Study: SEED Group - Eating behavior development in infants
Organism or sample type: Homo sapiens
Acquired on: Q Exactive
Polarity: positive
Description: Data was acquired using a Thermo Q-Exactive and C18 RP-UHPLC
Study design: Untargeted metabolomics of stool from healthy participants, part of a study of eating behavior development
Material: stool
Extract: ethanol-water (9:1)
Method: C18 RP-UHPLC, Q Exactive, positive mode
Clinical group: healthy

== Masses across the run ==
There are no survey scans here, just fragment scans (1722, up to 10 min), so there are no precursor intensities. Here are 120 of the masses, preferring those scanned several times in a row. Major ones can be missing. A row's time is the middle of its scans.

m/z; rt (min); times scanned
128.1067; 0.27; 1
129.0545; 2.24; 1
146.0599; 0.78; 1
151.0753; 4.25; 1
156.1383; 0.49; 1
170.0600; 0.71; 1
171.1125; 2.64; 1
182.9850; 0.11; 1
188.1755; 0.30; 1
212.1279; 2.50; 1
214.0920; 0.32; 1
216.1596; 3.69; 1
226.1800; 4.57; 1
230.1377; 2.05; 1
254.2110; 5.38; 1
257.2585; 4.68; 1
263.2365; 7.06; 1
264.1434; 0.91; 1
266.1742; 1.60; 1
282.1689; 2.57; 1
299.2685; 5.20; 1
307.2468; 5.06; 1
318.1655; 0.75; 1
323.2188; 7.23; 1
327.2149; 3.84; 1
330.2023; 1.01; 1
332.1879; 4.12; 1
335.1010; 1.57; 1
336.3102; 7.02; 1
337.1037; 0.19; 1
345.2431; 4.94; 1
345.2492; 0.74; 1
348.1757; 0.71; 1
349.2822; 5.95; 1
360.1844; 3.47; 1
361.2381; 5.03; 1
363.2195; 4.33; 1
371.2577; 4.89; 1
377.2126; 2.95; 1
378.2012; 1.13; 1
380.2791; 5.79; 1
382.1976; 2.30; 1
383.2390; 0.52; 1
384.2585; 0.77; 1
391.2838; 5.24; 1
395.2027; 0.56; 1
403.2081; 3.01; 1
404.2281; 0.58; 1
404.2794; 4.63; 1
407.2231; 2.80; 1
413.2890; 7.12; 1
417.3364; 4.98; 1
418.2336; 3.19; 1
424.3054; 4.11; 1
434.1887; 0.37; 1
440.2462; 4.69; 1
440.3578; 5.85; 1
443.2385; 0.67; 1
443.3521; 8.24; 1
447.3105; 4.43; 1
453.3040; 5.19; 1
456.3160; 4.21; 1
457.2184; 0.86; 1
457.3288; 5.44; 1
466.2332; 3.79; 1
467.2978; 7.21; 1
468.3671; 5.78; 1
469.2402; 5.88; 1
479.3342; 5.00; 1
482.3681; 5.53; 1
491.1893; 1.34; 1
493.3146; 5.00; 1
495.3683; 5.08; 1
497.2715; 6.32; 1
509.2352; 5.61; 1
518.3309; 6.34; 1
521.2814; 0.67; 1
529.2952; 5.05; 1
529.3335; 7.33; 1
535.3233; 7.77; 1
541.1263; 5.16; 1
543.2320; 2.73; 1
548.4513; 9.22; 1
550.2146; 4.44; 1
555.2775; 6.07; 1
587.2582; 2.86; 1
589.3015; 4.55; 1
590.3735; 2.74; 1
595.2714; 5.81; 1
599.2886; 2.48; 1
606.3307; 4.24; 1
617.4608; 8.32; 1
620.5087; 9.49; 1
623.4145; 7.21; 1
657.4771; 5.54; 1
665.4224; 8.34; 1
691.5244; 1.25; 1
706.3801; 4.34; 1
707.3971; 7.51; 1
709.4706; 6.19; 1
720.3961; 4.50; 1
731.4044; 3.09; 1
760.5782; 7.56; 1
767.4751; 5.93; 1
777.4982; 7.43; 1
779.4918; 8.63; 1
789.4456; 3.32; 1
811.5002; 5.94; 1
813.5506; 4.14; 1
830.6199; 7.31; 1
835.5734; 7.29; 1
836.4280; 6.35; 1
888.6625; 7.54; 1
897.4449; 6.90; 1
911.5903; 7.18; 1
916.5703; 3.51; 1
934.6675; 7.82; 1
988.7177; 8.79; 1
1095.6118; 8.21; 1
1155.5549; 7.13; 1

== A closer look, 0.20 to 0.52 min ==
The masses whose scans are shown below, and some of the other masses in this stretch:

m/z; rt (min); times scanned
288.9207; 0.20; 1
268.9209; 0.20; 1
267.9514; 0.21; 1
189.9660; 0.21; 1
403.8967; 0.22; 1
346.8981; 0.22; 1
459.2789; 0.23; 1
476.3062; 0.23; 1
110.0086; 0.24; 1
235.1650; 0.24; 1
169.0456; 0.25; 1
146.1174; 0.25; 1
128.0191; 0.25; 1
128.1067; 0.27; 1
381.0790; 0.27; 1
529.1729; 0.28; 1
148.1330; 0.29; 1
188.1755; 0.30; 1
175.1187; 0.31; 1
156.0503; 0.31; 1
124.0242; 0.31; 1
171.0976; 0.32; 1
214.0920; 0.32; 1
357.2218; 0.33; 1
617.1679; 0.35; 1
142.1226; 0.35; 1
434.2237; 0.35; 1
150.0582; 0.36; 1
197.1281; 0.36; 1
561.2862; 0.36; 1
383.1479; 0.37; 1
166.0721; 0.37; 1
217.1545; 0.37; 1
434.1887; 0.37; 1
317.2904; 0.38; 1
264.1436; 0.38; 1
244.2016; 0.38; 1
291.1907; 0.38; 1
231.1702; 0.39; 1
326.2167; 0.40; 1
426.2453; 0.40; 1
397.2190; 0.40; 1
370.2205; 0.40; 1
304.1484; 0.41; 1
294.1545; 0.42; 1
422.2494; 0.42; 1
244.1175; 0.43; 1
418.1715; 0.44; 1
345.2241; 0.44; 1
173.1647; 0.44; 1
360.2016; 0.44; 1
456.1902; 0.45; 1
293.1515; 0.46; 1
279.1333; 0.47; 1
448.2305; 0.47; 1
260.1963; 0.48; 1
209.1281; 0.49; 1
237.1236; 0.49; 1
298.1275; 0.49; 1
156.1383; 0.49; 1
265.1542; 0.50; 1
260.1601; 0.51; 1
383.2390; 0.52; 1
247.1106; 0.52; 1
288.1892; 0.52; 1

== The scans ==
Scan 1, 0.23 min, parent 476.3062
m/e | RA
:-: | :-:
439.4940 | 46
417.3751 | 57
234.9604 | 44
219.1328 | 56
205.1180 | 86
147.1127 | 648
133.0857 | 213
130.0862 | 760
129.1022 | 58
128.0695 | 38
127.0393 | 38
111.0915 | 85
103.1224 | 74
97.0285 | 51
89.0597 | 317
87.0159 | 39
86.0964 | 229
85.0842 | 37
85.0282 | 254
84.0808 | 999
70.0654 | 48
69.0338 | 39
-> Composition C20H46NO11+; not identified further. Another ion of the same compound would help confirm this.
Peak assignments:
  85.0282 C4H5O2+
  89.0597 C4H9O2+
  97.0285 C5H5O2+

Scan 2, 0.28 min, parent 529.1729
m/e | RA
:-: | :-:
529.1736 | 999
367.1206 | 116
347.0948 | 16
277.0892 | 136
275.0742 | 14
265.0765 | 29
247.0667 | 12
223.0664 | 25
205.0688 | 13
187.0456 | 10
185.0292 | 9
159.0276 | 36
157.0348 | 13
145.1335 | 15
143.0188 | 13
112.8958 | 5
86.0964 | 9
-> Composition C18H34NaO16+; not identified further. Likely class: Fatty Acyls.
Peak assignments:
  185.0292 C4H9O8+
  187.0456 C4H11O8+
  205.0688 C6H14NaO6+
  247.0667 C6H15O10+
  275.0742 C9H16NaO8+
  277.0892 C9H18NaO8+
  347.0948 C12H20NaO10+
  367.1206 C12H24NaO11+
  529.1736 C18H34NaO16+ precursor

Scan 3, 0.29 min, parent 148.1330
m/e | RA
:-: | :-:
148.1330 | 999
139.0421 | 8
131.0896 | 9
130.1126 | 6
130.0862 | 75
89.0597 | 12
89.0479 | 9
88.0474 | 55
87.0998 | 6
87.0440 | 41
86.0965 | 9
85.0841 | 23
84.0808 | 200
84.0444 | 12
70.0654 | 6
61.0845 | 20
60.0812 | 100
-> Composition C7H18NO2+; not identified further.
Peak assignments:
  60.0812 C3H10N+
  84.0808 C5H10N+
  86.0965 C5H12N+
  148.1330 C7H18NO2+ precursor
Structure candidates for C7H18NO2 [M]+, most likely first:
  0.10 2,2-dimethoxyethyl(trimethyl)azanium, COC(C[N+](C)(C)C)OC
  0.09 2,4-dihydroxybutyl(trimethyl)azanium, C[N+](C)(C)CC(O)CCO
  0.05 2-(2-hydroxyethoxy)ethyl-trimethylazanium, C[N+](C)(C)CCOCCO
  0.04 CC(O)C(O)C[N+](C)(C)C (in silico)
  0.72 none of these

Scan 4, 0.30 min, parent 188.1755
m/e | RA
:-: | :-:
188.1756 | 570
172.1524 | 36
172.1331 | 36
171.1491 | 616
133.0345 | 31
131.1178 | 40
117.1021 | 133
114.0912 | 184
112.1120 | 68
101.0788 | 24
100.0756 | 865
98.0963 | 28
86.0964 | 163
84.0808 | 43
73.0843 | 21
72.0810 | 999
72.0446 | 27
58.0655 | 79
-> Best structure, with high confidence: N8-Acetylspermidine, CC(=O)NCCCCNCCCN (C9H21N3O, [M+H]+). Likely class: Carboximidic acids and derivatives.
Peak assignments:
  58.0655 C3H8N+
  72.0810 C4H10N+
  84.0808 C5H10N+
  86.0964 C5H12N+
  100.0756 C5H10NO+ (*CCCNC(C)=O)
  112.1120 C7H14N+
  114.0912 C6H12NO+ (*CCCCNC(C)=O)
  117.1021 C5H13N2O+
  131.1178 C6H15N2O+ (*NCCCCNC(C)=O)
  171.1491 C9H19N2O+
  188.1756 C9H22N3O+ precursor
Structure candidates for C9H21N3O [M+H]+, most likely first:
  0.93 N8-Acetylspermidine, CC(=O)NCCCCNCCCN
  0.07 none of these

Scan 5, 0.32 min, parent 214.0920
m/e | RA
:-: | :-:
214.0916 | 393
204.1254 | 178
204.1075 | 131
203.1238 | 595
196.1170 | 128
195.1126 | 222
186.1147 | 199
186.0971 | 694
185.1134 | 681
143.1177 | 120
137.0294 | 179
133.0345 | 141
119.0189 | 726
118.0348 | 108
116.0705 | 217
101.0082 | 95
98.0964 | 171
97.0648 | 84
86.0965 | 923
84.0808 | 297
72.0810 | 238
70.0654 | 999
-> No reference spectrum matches. No formula scored well. Neutral losses: CO to 186.0971. Fragments with one fitting formula: 143.1177 C7H15N2O+.

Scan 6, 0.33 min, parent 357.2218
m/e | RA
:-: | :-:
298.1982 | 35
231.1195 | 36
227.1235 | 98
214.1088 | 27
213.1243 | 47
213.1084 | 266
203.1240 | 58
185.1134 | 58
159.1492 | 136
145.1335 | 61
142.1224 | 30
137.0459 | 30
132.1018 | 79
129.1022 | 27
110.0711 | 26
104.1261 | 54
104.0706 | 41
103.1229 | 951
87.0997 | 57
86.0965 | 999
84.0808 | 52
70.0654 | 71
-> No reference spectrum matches. No formula scored well. Fragments with one fitting formula: 159.1492 C8H19N2O+, 145.1335 C7H17N2O+, 132.1018 C6H14NO2+, 103.1229 C5H15N2+, 86.0965 C5H12N+, 84.0808 C5H10N+, 70.0654 C4H8N+.

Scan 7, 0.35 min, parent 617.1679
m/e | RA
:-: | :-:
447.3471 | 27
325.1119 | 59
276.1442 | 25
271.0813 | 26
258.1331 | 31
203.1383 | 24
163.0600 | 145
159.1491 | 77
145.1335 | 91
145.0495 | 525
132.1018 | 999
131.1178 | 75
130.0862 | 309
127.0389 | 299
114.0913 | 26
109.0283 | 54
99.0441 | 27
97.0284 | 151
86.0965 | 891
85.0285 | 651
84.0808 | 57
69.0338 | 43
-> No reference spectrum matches. Ranked ion formulas (unconfirmed): C21H33N2O19+ 0.20. Fragments with one fitting formula: 159.1491 C8H19N2O+, 145.1335 C7H17N2O+, 132.1018 C6H14NO2+, 131.1178 C6H15N2O+, 130.0862 C6H12NO2+, 127.0389 C6H7O3+, 109.0283 C6H5O2+, 97.0284 C5H5O2+, 86.0965 C5H12N+, 85.0285 C4H5O2+, 84.0808 C5H10N+.

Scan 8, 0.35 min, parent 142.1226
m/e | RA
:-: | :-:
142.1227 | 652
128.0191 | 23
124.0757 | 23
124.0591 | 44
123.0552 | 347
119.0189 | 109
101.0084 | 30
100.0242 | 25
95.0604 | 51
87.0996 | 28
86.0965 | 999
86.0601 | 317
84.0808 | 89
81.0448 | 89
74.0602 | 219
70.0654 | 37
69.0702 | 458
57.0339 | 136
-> Composition C8H16NO+; not identified further.
Peak assignments:
  57.0339 C3H5O+
  69.0702 C5H9+
  74.0602 C3H8NO+
  84.0808 C5H10N+
  86.0601 C4H8NO+
  86.0965 C5H12N+
  142.1227 C8H16NO+ precursor

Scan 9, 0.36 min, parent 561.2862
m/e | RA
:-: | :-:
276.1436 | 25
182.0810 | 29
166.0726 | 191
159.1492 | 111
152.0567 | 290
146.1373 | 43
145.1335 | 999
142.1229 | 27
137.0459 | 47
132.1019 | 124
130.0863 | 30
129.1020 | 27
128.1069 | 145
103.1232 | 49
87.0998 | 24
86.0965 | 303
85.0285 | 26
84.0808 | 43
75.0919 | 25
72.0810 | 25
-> Best ion formula, uncertain: C22H38N10NaO6+. Another ion of the same compound would help confirm this.
Peak assignments:
  84.0808 C5H10N+
  86.0965 C5H12N+
  103.1232 C5H15N2+
  128.1069 C7H14NO+
  132.1019 C6H14NO2+
  137.0459 C5H5N4O+
  145.1335 C7H17N2O+
  152.0567 C5H6N5O+
  159.1492 C8H19N2O+
  166.0726 C6H8N5O+

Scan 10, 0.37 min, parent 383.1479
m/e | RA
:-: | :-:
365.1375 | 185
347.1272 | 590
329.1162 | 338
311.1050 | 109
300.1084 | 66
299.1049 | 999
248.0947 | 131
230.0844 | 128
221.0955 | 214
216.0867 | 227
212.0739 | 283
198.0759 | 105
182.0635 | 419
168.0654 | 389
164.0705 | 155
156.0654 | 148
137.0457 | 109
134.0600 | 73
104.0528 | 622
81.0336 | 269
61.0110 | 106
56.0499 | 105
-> Likely formula C14H26N2O8S ([M+H]+, ion C14H27N2O8S+). Likely class: Carboxylic acids and derivatives.
Peak assignments:
  56.0499 C3H6N+
  61.0110 C2H5S+
  81.0336 C5H5O+
  104.0528 C4H10NS+
  134.0600 C8H8NO+
  156.0654 C7H10NO3+
  164.0705 C9H10NO2+
  168.0654 C8H10NO3+
  182.0635 C9H12NOS+
  198.0759 C9H12NO4+
  216.0867 C9H14NO5+
  221.0955 C8H17N2O3S+
  230.0844 C10H16NO3S+
  248.0947 C10H18NO4S+
  299.1049 C13H19N2O4S+
  311.1050 C14H19N2O4S+
  329.1162 C14H21N2O5S+
  347.1272 C14H23N2O6S+
  365.1375 C14H25N2O7S+
Structure candidates for C14H26N2O8S [M+H]+, most likely first:
  0.09 CSCCC(NCC(=O)C(O)C(O)C(O)CO)C(=O)NC(C)C(=O)O (in silico)
  0.03 CSCCC(NC(=O)C(C)NCC(=O)C(O)C(O)C(O)CO)C(=O)O (in silico)
  0.88 none of these

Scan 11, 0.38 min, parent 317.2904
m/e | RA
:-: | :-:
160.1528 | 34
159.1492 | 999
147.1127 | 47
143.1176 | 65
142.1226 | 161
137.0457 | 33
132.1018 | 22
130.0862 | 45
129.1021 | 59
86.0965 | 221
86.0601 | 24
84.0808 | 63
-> Composition C16H37N4O2+; not identified further.
Peak assignments:
  84.0808 C5H10N+
  86.0965 C5H12N+
  129.1021 C6H13N2O+
  130.0862 C6H12NO2+
  142.1226 C8H16NO+
  143.1176 C7H15N2O+
  147.1127 C6H15N2O2+
  159.1492 C8H19N2O+

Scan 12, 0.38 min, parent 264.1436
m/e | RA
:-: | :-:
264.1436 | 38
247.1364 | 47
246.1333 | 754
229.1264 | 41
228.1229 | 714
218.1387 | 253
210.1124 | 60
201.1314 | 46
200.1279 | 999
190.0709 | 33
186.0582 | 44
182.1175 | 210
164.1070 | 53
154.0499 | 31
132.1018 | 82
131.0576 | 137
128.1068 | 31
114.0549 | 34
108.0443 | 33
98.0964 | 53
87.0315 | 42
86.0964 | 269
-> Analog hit: a known compound | CC(C)CC(NC(C=O)C(O)C(O)C(O)CO)C(=O)O | [M+H]+ | delta -30.0106 | -CH2O. That gives C11H21NO6 ([M+H]+). The formula is firmer than the structure.
Peak assignments:
  86.0964 C5H12N+
  98.0964 C6H12N+
  114.0549 C5H8NO2+
  128.1068 C7H14NO+
  132.1018 C6H14NO2+
  164.1070 C10H14NO+
  182.1175 C10H16NO2+
  190.0709 C7H12NO5+
  200.1279 C10H18NO3+
  210.1124 C11H16NO3+
  218.1387 C10H20NO4+
  228.1229 C11H18NO4+
  246.1333 C11H20NO5+
  264.1436 C11H22NO6+ precursor

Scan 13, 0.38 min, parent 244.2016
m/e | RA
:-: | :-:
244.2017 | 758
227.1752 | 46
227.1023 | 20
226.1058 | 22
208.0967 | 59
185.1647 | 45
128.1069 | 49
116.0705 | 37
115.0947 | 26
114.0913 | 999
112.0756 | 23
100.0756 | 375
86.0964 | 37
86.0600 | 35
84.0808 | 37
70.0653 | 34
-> Composition C12H26N3O2+; not identified further. Likely class: Carboxylic acids and derivatives.
Peak assignments:
  100.0756 C5H10NO+
  114.0913 C6H12NO+
  128.1069 C7H14NO+
  185.1647 C10H21N2O+
  227.1752 C12H23N2O2+
  244.2017 C12H26N3O2+ precursor

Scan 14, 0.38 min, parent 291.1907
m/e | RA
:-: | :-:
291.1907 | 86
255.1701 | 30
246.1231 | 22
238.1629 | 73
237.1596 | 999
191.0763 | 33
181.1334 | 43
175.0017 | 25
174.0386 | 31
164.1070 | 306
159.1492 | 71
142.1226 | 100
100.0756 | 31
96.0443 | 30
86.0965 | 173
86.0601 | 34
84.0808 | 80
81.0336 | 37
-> Best ion formula, uncertain: C13H27N2O5+.
Peak assignments:
  84.0808 C5H10N+
  86.0965 C5H12N+
  142.1226 C8H16NO+
  159.1492 C8H19N2O+
  164.1070 C10H14NO+
  181.1334 C10H17N2O+
  237.1596 C13H21N2O2+
  291.1907 C13H27N2O5+ precursor
Structure candidates for C13H26N2O5 [M+H]+, most likely first:
  0.13 CCC(=O)NCCCCCNCC(=O)C(O)C(O)CO (in silico)
  0.87 none of these

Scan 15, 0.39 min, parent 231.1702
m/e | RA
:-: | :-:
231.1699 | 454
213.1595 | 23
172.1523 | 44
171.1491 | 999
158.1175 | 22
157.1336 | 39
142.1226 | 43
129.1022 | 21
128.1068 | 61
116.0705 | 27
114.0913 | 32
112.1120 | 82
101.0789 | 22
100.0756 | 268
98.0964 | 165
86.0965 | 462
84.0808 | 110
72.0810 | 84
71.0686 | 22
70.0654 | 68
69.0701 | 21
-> Likely formula C11H22N2O3 ([M+H]+, ion C11H23N2O3+).
Peak assignments:
  70.0654 C4H8N+
  72.0810 C4H10N+
  84.0808 C5H10N+
  86.0965 C5H12N+
  98.0964 C6H12N+
  100.0756 C5H10NO+
  112.1120 C7H14N+
  128.1068 C7H14NO+
  142.1226 C8H16NO+
  171.1491 C9H19N2O+
  231.1699 C11H23N2O3+ precursor

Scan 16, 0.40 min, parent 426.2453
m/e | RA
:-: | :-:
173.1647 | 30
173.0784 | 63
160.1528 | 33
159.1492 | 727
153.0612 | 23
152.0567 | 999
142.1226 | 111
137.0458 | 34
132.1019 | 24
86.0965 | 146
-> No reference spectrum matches. No formula scored well. Fragments with one fitting formula: 159.1492 C8H19N2O+, 142.1226 C8H16NO+, 86.0965 C5H12N+.

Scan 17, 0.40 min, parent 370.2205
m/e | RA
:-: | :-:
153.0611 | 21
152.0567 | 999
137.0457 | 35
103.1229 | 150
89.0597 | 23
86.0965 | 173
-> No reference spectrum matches. No formula scored well. Fragments with one fitting formula: 103.1229 C5H15N2+, 86.0965 C5H12N+.

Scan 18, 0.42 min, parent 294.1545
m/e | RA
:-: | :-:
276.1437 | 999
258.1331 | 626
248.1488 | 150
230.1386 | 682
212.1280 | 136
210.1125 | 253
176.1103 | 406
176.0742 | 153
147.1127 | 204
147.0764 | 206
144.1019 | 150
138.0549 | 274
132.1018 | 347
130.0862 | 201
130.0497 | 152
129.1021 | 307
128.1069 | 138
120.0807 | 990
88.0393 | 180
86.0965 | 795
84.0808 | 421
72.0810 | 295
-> Likely formula C12H23NO7 ([M+H]+, ion C12H24NO7+). Likely class: Carboxylic acids and derivatives.
Peak assignments:
  72.0810 C4H10N+
  84.0808 C5H10N+
  86.0965 C5H12N+
  88.0393 C3H6NO2+
  120.0807 C8H10N+
  128.1069 C7H14NO+
  130.0497 C5H8NO3+
  130.0862 C6H12NO2+
  132.1018 C6H14NO2+
  138.0549 C7H8NO2+
  144.1019 C7H14NO2+
  210.1125 C11H16NO3+
  212.1280 C11H18NO3+
  230.1386 C11H20NO4+
  248.1488 C11H22NO5+
  258.1331 C12H20NO5+
  276.1437 C12H22NO6+
Structure candidates for C12H23NO7 [M+H]+, most likely first:
  0.07 CC(C)CC(NC(C=O)C(O)C(O)C(O)CO)C(=O)O
  0.06 CC(C)CC(NCC(=O)C(O)C(O)C(O)CO)C(=O)O
  0.87 none of these

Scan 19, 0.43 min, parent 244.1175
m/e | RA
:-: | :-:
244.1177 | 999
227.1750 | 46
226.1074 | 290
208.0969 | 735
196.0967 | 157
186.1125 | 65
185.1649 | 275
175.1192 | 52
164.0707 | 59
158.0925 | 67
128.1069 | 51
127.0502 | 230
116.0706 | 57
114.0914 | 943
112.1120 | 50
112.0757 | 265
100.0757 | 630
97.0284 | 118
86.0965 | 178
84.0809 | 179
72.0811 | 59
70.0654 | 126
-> Best ion formula, uncertain: C11H18NO5+.
Peak assignments:
  70.0654 C4H8N+
  72.0811 C4H10N+
  84.0809 C5H10N+
  86.0965 C5H12N+
  97.0284 C5H5O2+
  100.0757 C5H10NO+
  112.0757 C6H10NO+
  112.1120 C7H14N+
  114.0914 C6H12NO+
  116.0706 C5H10NO2+
  128.1069 C7H14NO+
  164.0707 C9H10NO2+
  186.1125 C9H16NO3+
  196.0967 C10H14NO3+
  208.0969 C11H14NO3+
  226.1074 C11H16NO4+
  244.1177 C11H18NO5+ precursor

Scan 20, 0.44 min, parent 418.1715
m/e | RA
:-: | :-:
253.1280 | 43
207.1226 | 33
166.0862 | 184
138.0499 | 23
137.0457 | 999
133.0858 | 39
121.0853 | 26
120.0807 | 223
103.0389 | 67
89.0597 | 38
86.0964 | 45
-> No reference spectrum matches. Ranked ion formulas (unconfirmed): C19H24N5O6+ 0.33. Fragments with one fitting formula: 137.0457 C5H5N4O+, 120.0807 C8H10N+, 103.0389 C4H7O3+.

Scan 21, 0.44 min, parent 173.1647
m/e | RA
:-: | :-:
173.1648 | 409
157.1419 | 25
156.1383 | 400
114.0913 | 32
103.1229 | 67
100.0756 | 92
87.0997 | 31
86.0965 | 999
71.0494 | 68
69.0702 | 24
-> Composition C9H21N2O+; not identified further. Likely class: Carboximidic acids and derivatives.
Peak assignments:
  71.0494 C4H7O+
  86.0965 C5H12N+
  100.0756 C5H10NO+
  103.1229 C5H15N2+
  156.1383 C9H18NO+
  173.1648 C9H21N2O+ precursor

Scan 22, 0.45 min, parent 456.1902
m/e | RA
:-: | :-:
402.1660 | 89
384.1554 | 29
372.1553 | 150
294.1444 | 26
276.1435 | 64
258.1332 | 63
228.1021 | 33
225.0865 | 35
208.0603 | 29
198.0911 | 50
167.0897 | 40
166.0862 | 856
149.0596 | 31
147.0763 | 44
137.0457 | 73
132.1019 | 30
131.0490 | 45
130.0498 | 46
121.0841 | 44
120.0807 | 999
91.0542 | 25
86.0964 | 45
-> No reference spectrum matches. Ranked ion formulas (unconfirmed): C20H31N3O7P+ 0.15. Fragments with one fitting formula: 137.0457 C5H5N4O+, 120.0807 C8H10N+.

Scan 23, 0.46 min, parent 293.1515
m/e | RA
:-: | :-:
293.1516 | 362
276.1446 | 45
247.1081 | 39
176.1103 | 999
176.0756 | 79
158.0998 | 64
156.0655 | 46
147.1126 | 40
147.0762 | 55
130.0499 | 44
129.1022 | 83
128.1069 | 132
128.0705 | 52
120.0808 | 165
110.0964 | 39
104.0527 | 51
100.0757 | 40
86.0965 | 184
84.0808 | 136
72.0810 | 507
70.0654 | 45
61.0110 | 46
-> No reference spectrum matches. Ranked ion formulas (unconfirmed): C12H25N2O4S+ 0.58. The first would be C12H24N2O4S as [M+H]+. Under C12H25N2O4S+: fragments: 176.1103 C8H18NOS+, 158.0998 C8H16NS+, 156.0655 C7H10NO3+, 147.1126 C6H15N2O2+, 147.0762 C5H11N2O3+, 130.0499 C5H8NO3+, 129.1022 C6H13N2O+, 128.1069 C7H14NO+, 128.0705 C6H10NO2+, 120.0808 C8H10N+, 104.0527 C4H10NS+, 86.0965 C5H12N+, 84.0808 C5H10N+, 72.0810 C4H10N+, 70.0654 C4H8N+, 61.0110 C2H5S+.

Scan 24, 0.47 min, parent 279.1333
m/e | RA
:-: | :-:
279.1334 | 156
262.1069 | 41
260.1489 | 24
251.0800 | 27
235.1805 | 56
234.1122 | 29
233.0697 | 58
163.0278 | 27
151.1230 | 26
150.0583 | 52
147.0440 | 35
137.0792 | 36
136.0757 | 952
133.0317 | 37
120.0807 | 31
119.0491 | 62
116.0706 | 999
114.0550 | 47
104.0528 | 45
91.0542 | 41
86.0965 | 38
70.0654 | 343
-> Putatively tyrosyl-proline (C14H18N2O4, [M+H]+): NC(Cc1ccc(O)cc1)C(=O)N1CCCC1C(=O)O.
Peak assignments:
  70.0654 C4H8N+ pyrrolinium (proline/pyrrolidine immonium)
  86.0965 C5H12N+
  91.0542 C7H7+ benzyl/tropylium
  114.0550 C5H8NO2+ (*N1CCCC1C(=O)O)
  116.0706 C5H10NO2+ (*N1CCCC1C(=O)O)
  119.0491 C8H7O+
  120.0807 C8H10N+ phenylalanine immonium
  136.0757 C8H10NO+ tyrosine immonium
  147.0440 C9H7O2+
  234.1122 C13H16NO3+
  262.1069 C14H16NO4+
  279.1334 C14H19N2O4+ precursor

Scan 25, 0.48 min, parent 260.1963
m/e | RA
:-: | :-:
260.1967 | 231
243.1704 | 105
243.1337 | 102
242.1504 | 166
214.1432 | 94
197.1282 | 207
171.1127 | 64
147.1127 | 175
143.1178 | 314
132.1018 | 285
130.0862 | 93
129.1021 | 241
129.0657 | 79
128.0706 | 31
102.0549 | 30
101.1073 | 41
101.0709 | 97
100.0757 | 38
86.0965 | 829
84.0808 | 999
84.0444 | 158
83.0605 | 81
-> [M+H]+ of C12H25N3O3; probably H-Lys-Leu-OH, CC(C)CC(NC(=O)C(N)CCCCN)C(=O)O or a near isomer. Likely class: Carboxylic acids and derivatives.
Peak assignments:
  83.0605 C4H7N2+
  84.0444 C4H6NO+
  84.0808 C5H10N+
  86.0965 C5H12N+
  101.0709 C4H9N2O+
  101.1073 C5H13N2+
  129.0657 C5H9N2O2+
  129.1021 C6H13N2O+
  130.0862 C6H12NO2+
  132.1018 C6H14NO2+
  143.1178 C7H15N2O+
  147.1127 C6H15N2O2+
  171.1127 C8H15N2O2+
  197.1282 C10H17N2O2+
  214.1432 C11H20NO3+
  243.1704 C12H23N2O3+
  260.1967 C12H26N3O3+ precursor
Structure candidates for C12H25N3O3 [M+H]+, most likely first:
  0.07 H-Lys-Leu-OH, CC(C)CC(NC(=O)C(N)CCCCN)C(=O)O
  0.05 Lysyl-Isoleucine, CCC(C)C(NC(=O)C(N)CCCCN)C(=O)O
  0.88 none of these

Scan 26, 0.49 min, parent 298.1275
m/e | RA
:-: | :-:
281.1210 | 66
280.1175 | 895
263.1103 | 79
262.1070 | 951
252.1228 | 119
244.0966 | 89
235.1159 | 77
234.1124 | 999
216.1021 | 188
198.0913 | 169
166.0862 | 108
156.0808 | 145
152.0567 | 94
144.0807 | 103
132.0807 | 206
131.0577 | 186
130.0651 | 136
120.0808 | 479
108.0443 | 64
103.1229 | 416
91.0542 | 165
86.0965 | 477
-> Likely formula C14H19NO6 ([M+H]+, ion C14H20NO6+). Likely class: Carboxylic acids and derivatives.
Peak assignments:
  86.0965 C5H12N+
  91.0542 C7H7+
  108.0443 C6H6NO+
  120.0808 C8H10N+
  130.0651 C9H8N+
  132.0807 C9H10N+
  144.0807 C10H10N+
  156.0808 C11H10N+
  166.0862 C9H12NO2+
  198.0913 C13H12NO+
  216.1021 C13H14NO2+
  234.1124 C13H16NO3+
  244.0966 C14H14NO3+
  252.1228 C13H18NO4+
  262.1070 C14H16NO4+
  280.1175 C14H18NO5+
Structure candidates for C14H19NO6 [M+H]+, most likely first:
  0.24 O=C(O)C(Cc1ccccc1)NCC1(O)OCC(O)C1O
  0.19 O=C(O)C(Cc1ccccc1)NCC(=O)C(O)C(O)CO
  0.57 none of these

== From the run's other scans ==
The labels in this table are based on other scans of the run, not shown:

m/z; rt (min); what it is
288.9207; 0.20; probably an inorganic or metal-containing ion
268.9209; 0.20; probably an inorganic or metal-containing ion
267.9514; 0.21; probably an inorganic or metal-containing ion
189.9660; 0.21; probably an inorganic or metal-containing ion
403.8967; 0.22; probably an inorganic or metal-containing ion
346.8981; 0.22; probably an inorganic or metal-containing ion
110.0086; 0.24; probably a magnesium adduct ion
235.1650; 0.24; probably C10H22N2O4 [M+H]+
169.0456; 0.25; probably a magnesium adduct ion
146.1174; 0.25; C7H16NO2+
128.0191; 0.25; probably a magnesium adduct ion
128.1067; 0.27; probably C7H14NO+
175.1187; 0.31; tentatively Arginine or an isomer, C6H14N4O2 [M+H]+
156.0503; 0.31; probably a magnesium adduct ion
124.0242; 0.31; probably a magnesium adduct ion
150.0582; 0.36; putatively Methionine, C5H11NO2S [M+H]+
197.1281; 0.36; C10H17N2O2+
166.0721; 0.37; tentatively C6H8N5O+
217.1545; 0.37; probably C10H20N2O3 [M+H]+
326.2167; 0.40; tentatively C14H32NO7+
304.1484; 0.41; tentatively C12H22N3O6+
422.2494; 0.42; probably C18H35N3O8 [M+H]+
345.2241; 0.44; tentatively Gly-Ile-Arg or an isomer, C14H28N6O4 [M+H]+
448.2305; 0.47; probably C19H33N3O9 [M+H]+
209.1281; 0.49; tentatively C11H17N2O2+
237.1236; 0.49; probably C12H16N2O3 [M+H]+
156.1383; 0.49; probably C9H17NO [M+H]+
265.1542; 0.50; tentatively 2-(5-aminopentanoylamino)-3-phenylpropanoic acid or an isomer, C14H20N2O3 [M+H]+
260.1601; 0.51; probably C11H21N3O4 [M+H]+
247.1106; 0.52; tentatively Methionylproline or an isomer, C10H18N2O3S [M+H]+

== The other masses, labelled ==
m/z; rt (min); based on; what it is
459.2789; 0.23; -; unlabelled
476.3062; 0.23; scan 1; probably C20H46NO11+
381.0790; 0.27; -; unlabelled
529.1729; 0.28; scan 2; C18H34NaO16+
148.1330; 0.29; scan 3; C7H18NO2+
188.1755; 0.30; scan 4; N8-Acetylspermidine, C9H21N3O [M+H]+
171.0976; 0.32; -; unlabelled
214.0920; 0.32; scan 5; unlabelled
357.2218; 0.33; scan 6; unlabelled
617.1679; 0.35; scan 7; unlabelled
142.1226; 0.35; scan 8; C8H16NO+
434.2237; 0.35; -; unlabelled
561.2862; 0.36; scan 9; tentatively C22H38N10NaO6+
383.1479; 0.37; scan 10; probably C14H26N2O8S [M+H]+
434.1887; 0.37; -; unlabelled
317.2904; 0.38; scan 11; C16H37N4O2+
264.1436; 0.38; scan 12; probably C11H21NO6 [M+H]+
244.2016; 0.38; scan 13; C12H26N3O2+
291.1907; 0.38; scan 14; tentatively C13H27N2O5+
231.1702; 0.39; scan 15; probably C11H22N2O3 [M+H]+
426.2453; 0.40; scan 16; unlabelled
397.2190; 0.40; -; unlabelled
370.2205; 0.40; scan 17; unlabelled
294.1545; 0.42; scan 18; probably C12H23NO7 [M+H]+
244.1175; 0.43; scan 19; tentatively C11H18NO5+
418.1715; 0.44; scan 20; unlabelled
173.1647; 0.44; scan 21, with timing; probably [M+NH4]+ of the molecule that gives 156.1383 (C9H17NO)
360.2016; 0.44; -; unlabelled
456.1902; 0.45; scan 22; unlabelled
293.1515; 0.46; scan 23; unlabelled
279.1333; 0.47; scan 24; putatively tyrosyl-proline, C14H18N2O4 [M+H]+
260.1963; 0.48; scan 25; likely H-Lys-Leu-OH or an isomer, C12H25N3O3 [M+H]+
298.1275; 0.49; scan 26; probably C14H19NO6 [M+H]+
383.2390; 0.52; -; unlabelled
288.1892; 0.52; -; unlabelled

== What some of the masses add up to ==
- At 0.49 min, 2 masses probably come from one molecule, C9H17NO: 156.1383 [M+H]+ and 173.1647 [M+NH4]+.